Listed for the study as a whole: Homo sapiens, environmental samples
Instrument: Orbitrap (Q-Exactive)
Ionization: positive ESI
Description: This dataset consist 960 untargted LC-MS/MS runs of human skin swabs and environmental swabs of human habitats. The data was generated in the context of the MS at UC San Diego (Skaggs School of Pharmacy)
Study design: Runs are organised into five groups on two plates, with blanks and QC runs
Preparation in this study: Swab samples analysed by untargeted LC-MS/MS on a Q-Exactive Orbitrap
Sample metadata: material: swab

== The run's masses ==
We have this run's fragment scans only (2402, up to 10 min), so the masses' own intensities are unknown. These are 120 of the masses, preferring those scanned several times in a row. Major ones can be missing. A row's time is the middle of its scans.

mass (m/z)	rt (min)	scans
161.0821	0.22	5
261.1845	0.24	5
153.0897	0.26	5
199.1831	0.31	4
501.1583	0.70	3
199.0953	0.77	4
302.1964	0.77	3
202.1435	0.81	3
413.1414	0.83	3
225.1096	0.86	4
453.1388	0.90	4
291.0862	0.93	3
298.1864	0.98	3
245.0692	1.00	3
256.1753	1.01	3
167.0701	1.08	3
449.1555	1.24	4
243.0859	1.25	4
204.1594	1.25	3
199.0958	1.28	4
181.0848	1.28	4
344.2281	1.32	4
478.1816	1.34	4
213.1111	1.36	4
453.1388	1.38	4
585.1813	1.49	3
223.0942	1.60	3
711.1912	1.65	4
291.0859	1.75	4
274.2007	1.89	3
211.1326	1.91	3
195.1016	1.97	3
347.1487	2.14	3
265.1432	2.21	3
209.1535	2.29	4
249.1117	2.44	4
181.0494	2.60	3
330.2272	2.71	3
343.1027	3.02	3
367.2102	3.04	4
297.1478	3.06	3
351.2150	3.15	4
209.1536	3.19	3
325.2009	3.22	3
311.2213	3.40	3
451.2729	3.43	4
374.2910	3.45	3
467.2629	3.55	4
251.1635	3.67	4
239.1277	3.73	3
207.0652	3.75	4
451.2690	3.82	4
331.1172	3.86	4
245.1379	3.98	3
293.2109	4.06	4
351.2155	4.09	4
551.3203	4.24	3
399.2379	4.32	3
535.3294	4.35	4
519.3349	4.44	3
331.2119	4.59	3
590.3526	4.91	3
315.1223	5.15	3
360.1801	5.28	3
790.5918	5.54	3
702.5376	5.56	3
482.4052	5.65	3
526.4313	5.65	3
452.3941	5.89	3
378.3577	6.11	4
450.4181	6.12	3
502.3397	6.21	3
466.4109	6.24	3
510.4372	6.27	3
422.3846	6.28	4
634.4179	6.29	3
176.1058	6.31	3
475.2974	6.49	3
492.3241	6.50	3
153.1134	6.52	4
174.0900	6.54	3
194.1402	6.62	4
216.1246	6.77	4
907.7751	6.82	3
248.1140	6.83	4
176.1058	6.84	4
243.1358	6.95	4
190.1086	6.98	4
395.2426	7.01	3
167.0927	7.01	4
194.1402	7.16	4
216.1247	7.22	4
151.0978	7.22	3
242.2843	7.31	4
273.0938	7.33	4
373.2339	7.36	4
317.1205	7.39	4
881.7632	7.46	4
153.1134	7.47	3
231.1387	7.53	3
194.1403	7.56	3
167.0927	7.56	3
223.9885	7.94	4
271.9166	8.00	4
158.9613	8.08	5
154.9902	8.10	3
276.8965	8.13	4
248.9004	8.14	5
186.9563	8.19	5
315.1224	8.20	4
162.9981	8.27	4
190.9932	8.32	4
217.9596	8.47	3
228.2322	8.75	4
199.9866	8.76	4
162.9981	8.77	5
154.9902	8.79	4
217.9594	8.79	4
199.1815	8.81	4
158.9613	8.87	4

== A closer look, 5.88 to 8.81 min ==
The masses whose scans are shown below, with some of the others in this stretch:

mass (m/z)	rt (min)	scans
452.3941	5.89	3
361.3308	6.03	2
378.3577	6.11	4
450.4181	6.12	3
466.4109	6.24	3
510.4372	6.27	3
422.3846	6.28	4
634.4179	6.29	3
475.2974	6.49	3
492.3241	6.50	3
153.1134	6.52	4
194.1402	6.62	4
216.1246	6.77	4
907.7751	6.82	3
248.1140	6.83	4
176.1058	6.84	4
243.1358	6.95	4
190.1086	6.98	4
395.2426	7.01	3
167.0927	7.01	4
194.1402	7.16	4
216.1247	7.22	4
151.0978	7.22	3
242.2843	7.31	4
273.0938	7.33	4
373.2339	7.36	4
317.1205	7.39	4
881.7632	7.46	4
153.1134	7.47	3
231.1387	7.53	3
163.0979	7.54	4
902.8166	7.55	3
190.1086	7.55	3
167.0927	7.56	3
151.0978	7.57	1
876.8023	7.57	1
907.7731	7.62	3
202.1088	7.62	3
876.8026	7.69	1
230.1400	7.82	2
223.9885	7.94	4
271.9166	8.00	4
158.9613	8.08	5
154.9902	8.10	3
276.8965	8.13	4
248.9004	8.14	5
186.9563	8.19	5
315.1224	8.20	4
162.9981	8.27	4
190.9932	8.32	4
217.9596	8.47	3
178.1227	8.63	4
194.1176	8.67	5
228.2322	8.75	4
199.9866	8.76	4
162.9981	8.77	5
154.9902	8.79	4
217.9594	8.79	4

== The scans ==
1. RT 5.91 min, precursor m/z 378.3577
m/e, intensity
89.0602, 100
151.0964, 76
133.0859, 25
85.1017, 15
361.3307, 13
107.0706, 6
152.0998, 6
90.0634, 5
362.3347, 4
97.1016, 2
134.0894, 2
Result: Tentatively 2-[2-(2-pentadecoxyethoxy)ethoxy]ethanol, CCCCCCCCCCCCCCCOCCOCCOCCO or a related isomer (C21H44O4, [M+NH4]+). Likely class: Organooxygen compounds.
Peak formulas, by exact mass: 361.3307 C21H45O4+; 151.0964 C6H15O4+; 107.0706 C4H11O3+; 85.1017 C6H13+

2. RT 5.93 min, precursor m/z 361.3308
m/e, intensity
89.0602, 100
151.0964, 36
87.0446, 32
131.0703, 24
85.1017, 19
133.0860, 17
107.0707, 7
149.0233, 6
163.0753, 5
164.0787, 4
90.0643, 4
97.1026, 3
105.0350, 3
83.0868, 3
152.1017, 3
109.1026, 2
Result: Comes out with scan 1, and together they fit one molecule, C21H44O4, as [M+NH4]+ there and [M+H]+ here. Tentatively 2-[2-(2-pentadecoxyethoxy)ethoxy]ethanol, CCCCCCCCCCCCCCCOCCOCCOCCO or a related isomer (C21H44O4, [M+H]+).
Peak formulas, by exact mass: 151.0964 C6H15O4+; 131.0703 C6H11O3+; 107.0707 C4H11O3+; 87.0446 C4H7O2+; 85.1017 C6H13+

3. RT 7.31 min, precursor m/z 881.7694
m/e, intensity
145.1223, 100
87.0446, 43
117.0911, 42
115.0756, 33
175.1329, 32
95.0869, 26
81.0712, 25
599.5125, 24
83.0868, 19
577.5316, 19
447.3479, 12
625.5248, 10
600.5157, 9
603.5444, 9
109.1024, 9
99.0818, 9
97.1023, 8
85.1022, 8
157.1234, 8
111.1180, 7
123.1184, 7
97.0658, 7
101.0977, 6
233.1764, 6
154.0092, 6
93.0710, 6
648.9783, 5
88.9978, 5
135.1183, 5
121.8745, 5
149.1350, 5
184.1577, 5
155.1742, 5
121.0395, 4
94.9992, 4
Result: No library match. Formula: undetermined. By mass alone: 145.1223 C8H17O2+, 117.0911 C6H13O2+, 115.0756 C6H11O2+, 87.0446 C4H7O2+.

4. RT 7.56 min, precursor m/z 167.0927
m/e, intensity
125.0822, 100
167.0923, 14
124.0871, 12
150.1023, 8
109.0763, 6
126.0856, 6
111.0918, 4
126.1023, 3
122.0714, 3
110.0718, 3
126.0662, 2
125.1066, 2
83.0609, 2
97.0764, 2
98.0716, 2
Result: C7H11N4O+; most likely C7H10N4O as [M+H]+. No structure assigned. Likely class: Organonitrogen compounds.
Ranked candidates for C7H10N4O [M+H]+: CC(=O)Nc1nc(C)nc(C)n1 (in silico) 0.06; CC(=O)Nc1nnc(C)c(C)n1 (in silico) 0.05; N-[6-(methylamino)pyrimidin-4-yl]acetamide, CNc1cc(NC(C)=O)ncn1 0.04; none of these 0.85
Peak formulas, by exact mass: 167.0923 C7H11N4O+ precursor; 125.0822 C5H9N4+; 124.0871 C6H10N3+; 109.0763 C6H9N2+

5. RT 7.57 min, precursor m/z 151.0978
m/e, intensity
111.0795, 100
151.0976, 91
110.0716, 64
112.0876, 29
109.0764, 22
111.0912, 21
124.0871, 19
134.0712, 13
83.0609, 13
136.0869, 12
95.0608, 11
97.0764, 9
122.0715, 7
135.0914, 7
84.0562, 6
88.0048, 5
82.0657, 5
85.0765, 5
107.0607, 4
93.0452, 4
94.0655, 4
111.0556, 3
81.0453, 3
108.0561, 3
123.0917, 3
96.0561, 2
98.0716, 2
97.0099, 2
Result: The ion is C7H11N4+.
Peak formulas, by exact mass: 151.0976 C7H11N4+ precursor; 134.0712 C7H8N3+; 124.0871 C6H10N3+; 122.0715 C6H8N3+; 112.0876 C5H10N3+; 111.0912 C6H11N2+; 110.0716 C5H8N3+; 109.0764 C6H9N2+; 107.0607 C6H7N2+; 97.0764 C5H9N2+; 95.0608 C5H7N2+; 93.0452 C5H5N2+; 85.0765 C4H9N2+; 84.0562 C3H6N3+; 83.0609 C4H7N2+; 82.0657 C5H8N+

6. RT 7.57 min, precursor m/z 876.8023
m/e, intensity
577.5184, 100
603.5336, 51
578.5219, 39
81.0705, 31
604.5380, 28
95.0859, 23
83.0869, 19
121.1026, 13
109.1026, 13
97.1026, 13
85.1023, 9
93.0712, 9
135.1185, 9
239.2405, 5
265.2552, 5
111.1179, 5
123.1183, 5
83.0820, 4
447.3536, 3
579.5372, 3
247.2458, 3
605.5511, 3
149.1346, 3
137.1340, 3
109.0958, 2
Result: [M+NH4]+ of TG 52:2, C55H102O6 (rule-based lipid annotation). Sum composition; the individual chains are not resolved.
Peak formulas, by exact mass: 603.5336 C39H71O4+; 577.5184 C37H69O4+; 111.1179 C8H15+; 95.0859 C7H11+; 81.0705 C6H9+

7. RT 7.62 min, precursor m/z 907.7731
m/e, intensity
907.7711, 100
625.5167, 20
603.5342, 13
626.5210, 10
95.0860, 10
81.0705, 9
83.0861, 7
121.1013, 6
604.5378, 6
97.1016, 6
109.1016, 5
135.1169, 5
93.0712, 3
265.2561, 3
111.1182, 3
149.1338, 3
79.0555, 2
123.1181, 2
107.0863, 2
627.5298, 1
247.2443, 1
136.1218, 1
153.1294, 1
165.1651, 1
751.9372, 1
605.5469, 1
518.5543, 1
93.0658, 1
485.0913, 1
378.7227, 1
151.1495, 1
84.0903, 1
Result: [M+Na]+ of C57H104O6. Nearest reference: TG 54:3; the fit is partial.
Peak formulas, by exact mass: 907.7711 C57H104NaO6+ precursor; 625.5167 C39H70NaO4+; 605.5469 C37H74NaO4+; 135.1169 C10H15+; 121.1013 C9H13+; 109.1016 C8H13+; 107.0863 C8H11+; 97.1016 C7H13+; 95.0860 C7H11+; 83.0861 C6H11+; 81.0705 C6H9+

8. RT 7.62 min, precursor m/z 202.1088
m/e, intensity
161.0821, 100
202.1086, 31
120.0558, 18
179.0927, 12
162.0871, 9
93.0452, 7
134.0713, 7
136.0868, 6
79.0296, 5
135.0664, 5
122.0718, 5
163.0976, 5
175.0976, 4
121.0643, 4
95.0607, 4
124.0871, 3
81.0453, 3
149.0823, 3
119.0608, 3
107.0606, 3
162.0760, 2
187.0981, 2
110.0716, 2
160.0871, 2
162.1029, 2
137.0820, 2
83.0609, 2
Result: The ion is C10H12N5+.
Peak formulas, by exact mass: 202.1086 C10H12N5+ precursor; 175.0976 C9H11N4+; 163.0976 C8H11N4+; 161.0821 C8H9N4+; 136.0868 C7H10N3+; 134.0713 C7H8N3+; 122.0718 C6H8N3+; 120.0558 C6H6N3+; 93.0452 C5H5N2+; 79.0296 C4H3N2+

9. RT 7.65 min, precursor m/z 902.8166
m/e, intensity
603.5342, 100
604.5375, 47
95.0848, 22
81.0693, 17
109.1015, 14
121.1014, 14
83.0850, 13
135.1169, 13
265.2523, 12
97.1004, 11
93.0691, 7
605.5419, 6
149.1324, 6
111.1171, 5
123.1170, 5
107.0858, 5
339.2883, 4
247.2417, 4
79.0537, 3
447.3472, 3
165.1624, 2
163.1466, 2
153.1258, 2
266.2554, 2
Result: triacylglycerol; TG 54:3; C57H104O6; [M+NH4]+. Sum composition; the individual chains are not resolved.
Peak formulas, by exact mass: 603.5342 C39H71O4+; 265.2523 C18H33O+; 149.1324 C11H17+; 135.1169 C10H15+; 123.1170 C9H15+; 121.1014 C9H13+; 111.1171 C8H15+; 109.1015 C8H13+; 107.0858 C8H11+; 97.1004 C7H13+; 95.0848 C7H11+; 93.0691 C7H9+; 83.0850 C6H11+; 81.0693 C6H9+

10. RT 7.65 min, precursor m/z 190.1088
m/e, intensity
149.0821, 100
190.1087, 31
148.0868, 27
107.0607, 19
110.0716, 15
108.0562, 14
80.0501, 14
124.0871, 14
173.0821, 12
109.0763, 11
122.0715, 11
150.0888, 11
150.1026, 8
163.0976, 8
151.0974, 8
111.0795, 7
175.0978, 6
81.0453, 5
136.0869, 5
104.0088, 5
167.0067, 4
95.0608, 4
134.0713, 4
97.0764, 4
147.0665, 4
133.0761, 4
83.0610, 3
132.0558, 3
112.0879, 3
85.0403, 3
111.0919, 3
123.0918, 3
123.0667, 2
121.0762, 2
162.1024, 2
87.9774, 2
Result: The ion is C9H12N5+.
Peak formulas, by exact mass: 190.1087 C9H12N5+ precursor; 173.0821 C9H9N4+; 163.0976 C8H11N4+; 151.0974 C7H11N4+; 150.1026 C8H12N3+; 149.0821 C7H9N4+; 148.0868 C8H10N3+; 136.0869 C7H10N3+; 134.0713 C7H8N3+; 124.0871 C6H10N3+; 122.0715 C6H8N3+; 110.0716 C5H8N3+; 109.0763 C6H9N2+; 108.0562 C5H6N3+; 107.0607 C6H7N2+; 97.0764 C5H9N2+; 95.0608 C5H7N2+; 81.0453 C4H5N2+; 80.0501 C5H6N+

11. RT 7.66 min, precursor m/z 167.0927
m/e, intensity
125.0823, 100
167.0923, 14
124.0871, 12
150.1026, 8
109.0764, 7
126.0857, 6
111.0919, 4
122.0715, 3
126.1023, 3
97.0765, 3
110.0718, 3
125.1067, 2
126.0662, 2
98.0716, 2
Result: C7H11N4O+; most likely C7H10N4O as [M+H]+. No structure assigned.
Ranked candidates for C7H10N4O [M+H]+: CC(=O)Nc1nc(C)nc(C)n1 (in silico) 0.06; CC(=O)Nc1nnc(C)c(C)n1 (in silico) 0.05; N-[6-(methylamino)pyrimidin-4-yl]acetamide, CNc1cc(NC(C)=O)ncn1 0.04; none of these 0.85
Peak formulas, by exact mass: 167.0923 C7H11N4O+ precursor; 125.0823 C5H9N4+; 124.0871 C6H10N3+; 109.0764 C6H9N2+

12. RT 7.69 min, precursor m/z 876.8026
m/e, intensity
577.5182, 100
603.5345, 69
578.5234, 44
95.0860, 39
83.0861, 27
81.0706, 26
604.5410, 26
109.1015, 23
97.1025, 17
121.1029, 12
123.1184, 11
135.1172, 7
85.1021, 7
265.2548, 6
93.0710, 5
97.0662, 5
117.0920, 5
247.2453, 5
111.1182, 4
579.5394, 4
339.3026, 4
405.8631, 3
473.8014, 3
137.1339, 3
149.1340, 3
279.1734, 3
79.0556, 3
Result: triacylglycerol; TG 52:2; C55H102O6; [M+NH4]+. Sum composition; the individual chains are not resolved.
Peak formulas, by exact mass: 603.5345 C39H71O4+; 577.5182 C37H69O4+; 135.1172 C10H15+; 117.0920 C6H13O2+; 109.1015 C8H13+; 95.0860 C7H11+; 85.1021 C6H13+; 83.0861 C6H11+; 81.0706 C6H9+

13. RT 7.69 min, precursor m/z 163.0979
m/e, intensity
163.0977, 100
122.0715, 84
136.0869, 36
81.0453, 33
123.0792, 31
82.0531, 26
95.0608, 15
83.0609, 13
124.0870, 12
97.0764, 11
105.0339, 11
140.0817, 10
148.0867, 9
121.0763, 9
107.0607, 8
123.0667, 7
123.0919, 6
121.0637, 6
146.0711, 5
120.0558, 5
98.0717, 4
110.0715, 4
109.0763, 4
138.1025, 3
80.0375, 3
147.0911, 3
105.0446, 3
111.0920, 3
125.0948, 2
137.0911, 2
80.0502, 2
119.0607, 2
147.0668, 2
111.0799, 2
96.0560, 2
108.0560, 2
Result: The ion is C8H11N4+.
Peak formulas, by exact mass: 163.0977 C8H11N4+ precursor; 146.0711 C8H8N3+; 136.0869 C7H10N3+; 124.0870 C6H10N3+; 122.0715 C6H8N3+; 121.0763 C7H9N2+; 120.0558 C6H6N3+; 110.0715 C5H8N3+; 109.0763 C6H9N2+; 107.0607 C6H7N2+; 98.0717 C4H8N3+; 97.0764 C5H9N2+; 95.0608 C5H7N2+; 83.0609 C4H7N2+; 81.0453 C4H5N2+

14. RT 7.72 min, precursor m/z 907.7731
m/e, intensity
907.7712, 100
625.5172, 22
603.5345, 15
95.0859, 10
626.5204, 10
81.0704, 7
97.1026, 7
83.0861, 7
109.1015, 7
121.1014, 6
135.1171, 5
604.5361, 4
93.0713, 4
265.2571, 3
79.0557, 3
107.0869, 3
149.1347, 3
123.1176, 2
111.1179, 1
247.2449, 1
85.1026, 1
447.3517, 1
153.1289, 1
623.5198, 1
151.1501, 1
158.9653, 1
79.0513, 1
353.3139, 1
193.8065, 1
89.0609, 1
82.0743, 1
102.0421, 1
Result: C57H104O6, [M+Na]+: TG 54:3 or an isomer (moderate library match).
Peak formulas, by exact mass: 907.7712 C57H104NaO6+ precursor; 625.5172 C39H70NaO4+; 135.1171 C10H15+; 123.1176 C9H15+; 121.1014 C9H13+; 109.1015 C8H13+; 95.0859 C7H11+; 83.0861 C6H11+; 81.0704 C6H9+

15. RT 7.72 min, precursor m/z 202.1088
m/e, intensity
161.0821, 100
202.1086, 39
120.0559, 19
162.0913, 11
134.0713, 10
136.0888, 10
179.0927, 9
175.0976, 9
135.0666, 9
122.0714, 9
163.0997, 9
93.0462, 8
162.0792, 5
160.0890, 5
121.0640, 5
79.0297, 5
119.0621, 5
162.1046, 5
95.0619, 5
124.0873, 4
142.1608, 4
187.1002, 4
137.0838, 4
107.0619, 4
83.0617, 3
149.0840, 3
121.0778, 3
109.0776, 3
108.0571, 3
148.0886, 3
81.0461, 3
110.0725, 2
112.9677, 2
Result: The ion is C10H12N5+.
Peak formulas, by exact mass: 202.1086 C10H12N5+ precursor; 175.0976 C9H11N4+; 161.0821 C8H9N4+; 134.0713 C7H8N3+; 124.0873 C6H10N3+; 122.0714 C6H8N3+; 120.0559 C6H6N3+; 79.0297 C4H3N2+

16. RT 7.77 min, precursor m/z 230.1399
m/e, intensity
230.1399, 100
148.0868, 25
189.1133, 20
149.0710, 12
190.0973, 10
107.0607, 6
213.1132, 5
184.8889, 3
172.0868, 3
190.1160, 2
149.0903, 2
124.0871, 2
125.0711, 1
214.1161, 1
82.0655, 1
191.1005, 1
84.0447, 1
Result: The ion is C12H16N5+.
Peak formulas, by exact mass: 230.1399 C12H16N5+ precursor; 213.1132 C12H13N4+; 189.1133 C10H13N4+; 172.0868 C10H10N3+; 148.0868 C8H10N3+; 124.0871 C6H10N3+; 107.0607 C6H7N2+

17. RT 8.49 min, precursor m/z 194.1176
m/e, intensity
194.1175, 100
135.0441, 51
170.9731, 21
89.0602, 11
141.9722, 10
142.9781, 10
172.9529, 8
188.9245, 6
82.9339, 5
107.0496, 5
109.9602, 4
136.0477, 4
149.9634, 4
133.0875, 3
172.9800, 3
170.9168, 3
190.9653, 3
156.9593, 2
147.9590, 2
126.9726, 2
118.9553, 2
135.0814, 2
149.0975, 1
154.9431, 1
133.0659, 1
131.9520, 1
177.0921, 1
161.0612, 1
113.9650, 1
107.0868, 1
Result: The ion is C11H16NO2+.
Peak formulas, by exact mass: 194.1175 C11H16NO2+ precursor; 135.0441 C8H7O2+; 107.0496 C7H7O+

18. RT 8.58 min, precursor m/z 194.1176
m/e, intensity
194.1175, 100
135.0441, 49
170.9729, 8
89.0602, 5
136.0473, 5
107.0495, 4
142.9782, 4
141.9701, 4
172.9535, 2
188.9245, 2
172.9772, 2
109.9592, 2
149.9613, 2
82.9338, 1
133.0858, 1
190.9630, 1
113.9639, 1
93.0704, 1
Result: The ion is C11H16NO2+.
Peak formulas, by exact mass: 194.1175 C11H16NO2+ precursor; 135.0441 C8H7O2+; 107.0495 C7H7O+

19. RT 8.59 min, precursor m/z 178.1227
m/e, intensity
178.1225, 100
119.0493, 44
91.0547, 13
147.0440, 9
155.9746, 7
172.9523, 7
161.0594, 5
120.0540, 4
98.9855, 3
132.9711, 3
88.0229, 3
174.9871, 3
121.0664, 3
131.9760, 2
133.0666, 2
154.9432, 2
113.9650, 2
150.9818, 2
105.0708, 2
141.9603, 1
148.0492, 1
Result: The ion is C11H16NO+.
Peak formulas, by exact mass: 178.1225 C11H16NO+ precursor; 119.0493 C8H7O+; 91.0547 C7H7+

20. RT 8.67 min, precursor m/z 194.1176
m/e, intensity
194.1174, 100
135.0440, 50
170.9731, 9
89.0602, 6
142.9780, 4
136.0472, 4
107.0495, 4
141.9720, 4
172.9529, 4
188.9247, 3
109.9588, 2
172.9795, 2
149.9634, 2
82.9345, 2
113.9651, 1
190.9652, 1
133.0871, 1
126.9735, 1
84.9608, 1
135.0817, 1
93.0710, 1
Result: The ion is C11H16NO2+.
Peak formulas, by exact mass: 194.1174 C11H16NO2+ precursor; 135.0440 C8H7O2+; 107.0495 C7H7O+

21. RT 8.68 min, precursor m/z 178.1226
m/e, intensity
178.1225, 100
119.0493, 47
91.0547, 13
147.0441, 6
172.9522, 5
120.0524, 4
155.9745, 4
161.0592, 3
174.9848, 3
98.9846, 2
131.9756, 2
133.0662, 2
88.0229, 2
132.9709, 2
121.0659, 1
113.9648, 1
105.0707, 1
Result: The ion is C11H16NO+.
Peak formulas, by exact mass: 178.1225 C11H16NO+ precursor; 119.0493 C8H7O+; 91.0547 C7H7+

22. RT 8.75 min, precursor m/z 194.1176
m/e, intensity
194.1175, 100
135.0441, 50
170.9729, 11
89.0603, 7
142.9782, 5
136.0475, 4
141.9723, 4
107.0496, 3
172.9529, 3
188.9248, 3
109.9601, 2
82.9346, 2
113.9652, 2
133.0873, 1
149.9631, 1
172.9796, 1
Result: The ion is C11H16NO2+.
Peak formulas, by exact mass: 194.1175 C11H16NO2+ precursor; 135.0441 C8H7O2+; 107.0496 C7H7O+

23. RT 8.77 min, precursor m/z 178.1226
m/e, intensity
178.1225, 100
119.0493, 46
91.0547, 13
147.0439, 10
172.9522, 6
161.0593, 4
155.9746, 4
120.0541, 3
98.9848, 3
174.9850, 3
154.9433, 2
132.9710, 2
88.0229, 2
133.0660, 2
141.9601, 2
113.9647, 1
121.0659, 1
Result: The ion is C11H16NO+.
Peak formulas, by exact mass: 178.1225 C11H16NO+ precursor; 119.0493 C8H7O+; 91.0547 C7H7+

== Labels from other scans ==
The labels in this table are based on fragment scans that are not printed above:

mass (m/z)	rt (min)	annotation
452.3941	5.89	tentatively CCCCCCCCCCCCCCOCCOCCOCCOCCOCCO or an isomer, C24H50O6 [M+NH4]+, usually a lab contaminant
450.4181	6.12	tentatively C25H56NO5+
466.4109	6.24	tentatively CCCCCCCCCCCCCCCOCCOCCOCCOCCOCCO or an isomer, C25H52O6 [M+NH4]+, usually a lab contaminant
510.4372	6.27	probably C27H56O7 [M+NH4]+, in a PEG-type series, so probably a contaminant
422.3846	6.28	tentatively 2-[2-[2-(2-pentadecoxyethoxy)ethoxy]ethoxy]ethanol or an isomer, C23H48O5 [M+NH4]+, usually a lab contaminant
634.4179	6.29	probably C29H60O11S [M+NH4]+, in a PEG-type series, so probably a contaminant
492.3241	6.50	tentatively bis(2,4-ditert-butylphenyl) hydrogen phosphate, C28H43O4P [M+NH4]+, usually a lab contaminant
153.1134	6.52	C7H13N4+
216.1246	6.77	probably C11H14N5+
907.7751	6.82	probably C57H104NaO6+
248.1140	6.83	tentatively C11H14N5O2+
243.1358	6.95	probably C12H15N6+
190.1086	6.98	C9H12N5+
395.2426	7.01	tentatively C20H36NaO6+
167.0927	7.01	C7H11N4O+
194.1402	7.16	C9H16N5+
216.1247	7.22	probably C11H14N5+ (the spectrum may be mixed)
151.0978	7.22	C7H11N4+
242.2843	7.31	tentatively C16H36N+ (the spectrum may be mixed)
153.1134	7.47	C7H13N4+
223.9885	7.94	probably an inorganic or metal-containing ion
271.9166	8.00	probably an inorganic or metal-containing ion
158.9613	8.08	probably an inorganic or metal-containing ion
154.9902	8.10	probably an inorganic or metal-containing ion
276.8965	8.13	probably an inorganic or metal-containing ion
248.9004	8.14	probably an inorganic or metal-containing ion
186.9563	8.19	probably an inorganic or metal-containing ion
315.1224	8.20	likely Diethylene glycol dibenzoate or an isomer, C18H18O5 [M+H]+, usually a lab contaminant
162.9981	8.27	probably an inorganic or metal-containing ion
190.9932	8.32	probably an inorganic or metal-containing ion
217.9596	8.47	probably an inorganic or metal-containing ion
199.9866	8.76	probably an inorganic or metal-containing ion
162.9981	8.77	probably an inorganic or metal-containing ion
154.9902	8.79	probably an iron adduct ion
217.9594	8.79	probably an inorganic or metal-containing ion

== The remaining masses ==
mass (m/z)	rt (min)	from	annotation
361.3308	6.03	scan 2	tentatively 2-[2-(2-pentadecoxyethoxy)ethoxy]ethanol or an isomer, C21H44O4 [M+H]+, usually a lab contaminant
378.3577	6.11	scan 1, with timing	probably [M+NH4]+ of the molecule that gives 361.3308 (tentatively 2-[2-(2-pentadecoxyethoxy)ethoxy]ethanol or an isomer), usually a lab contaminant
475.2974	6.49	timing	probably [M+H]+ of the molecule that gives 492.3241 (C28H43O4P), usually a lab contaminant
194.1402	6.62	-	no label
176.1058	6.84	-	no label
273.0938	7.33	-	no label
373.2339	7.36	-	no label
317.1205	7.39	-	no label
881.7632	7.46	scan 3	no label
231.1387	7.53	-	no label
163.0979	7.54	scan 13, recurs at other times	C8H11N4+ (perhaps background, or a peak's tail)
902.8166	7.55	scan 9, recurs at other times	TG 54:3, C57H104O6 [M+NH4]+ (perhaps background, or a peak's tail)
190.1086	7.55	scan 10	C9H12N5+
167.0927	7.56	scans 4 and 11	probably C7H10N4O [M+H]+
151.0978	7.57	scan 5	C7H11N4+
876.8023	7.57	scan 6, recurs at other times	TG 52:2, C55H102O6 [M+NH4]+ (perhaps background, or a peak's tail)
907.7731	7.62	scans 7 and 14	tentatively TG 54:3 or an isomer, C57H104O6 [M+Na]+
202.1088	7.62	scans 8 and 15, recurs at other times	C10H12N5+ (perhaps background, or a peak's tail)
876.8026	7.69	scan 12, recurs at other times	TG 52:2, C55H102O6 [M+NH4]+ (perhaps background, or a peak's tail)
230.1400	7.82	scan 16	C12H16N5+
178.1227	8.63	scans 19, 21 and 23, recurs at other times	C11H16NO+ (perhaps background, or a peak's tail)
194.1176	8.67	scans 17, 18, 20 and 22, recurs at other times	C11H16NO2+ (perhaps background, or a peak's tail)
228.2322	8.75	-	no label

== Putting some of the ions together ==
- At 6.03 min, 2 masses probably come from one molecule, tentatively 2-[2-(2-pentadecoxyethoxy)ethoxy]ethanol or an isomer (C21H44O4), usually a lab contaminant: 361.3308 [M+H]+ and 378.3577 [M+NH4]+.
- At 6.50 min, 2 masses probably come from one molecule, tentatively bis(2,4-ditert-butylphenyl) hydrogen phosphate (C28H43O4P), usually a lab contaminant: 492.3241 [M+NH4]+ and 475.2974 [M+H]+.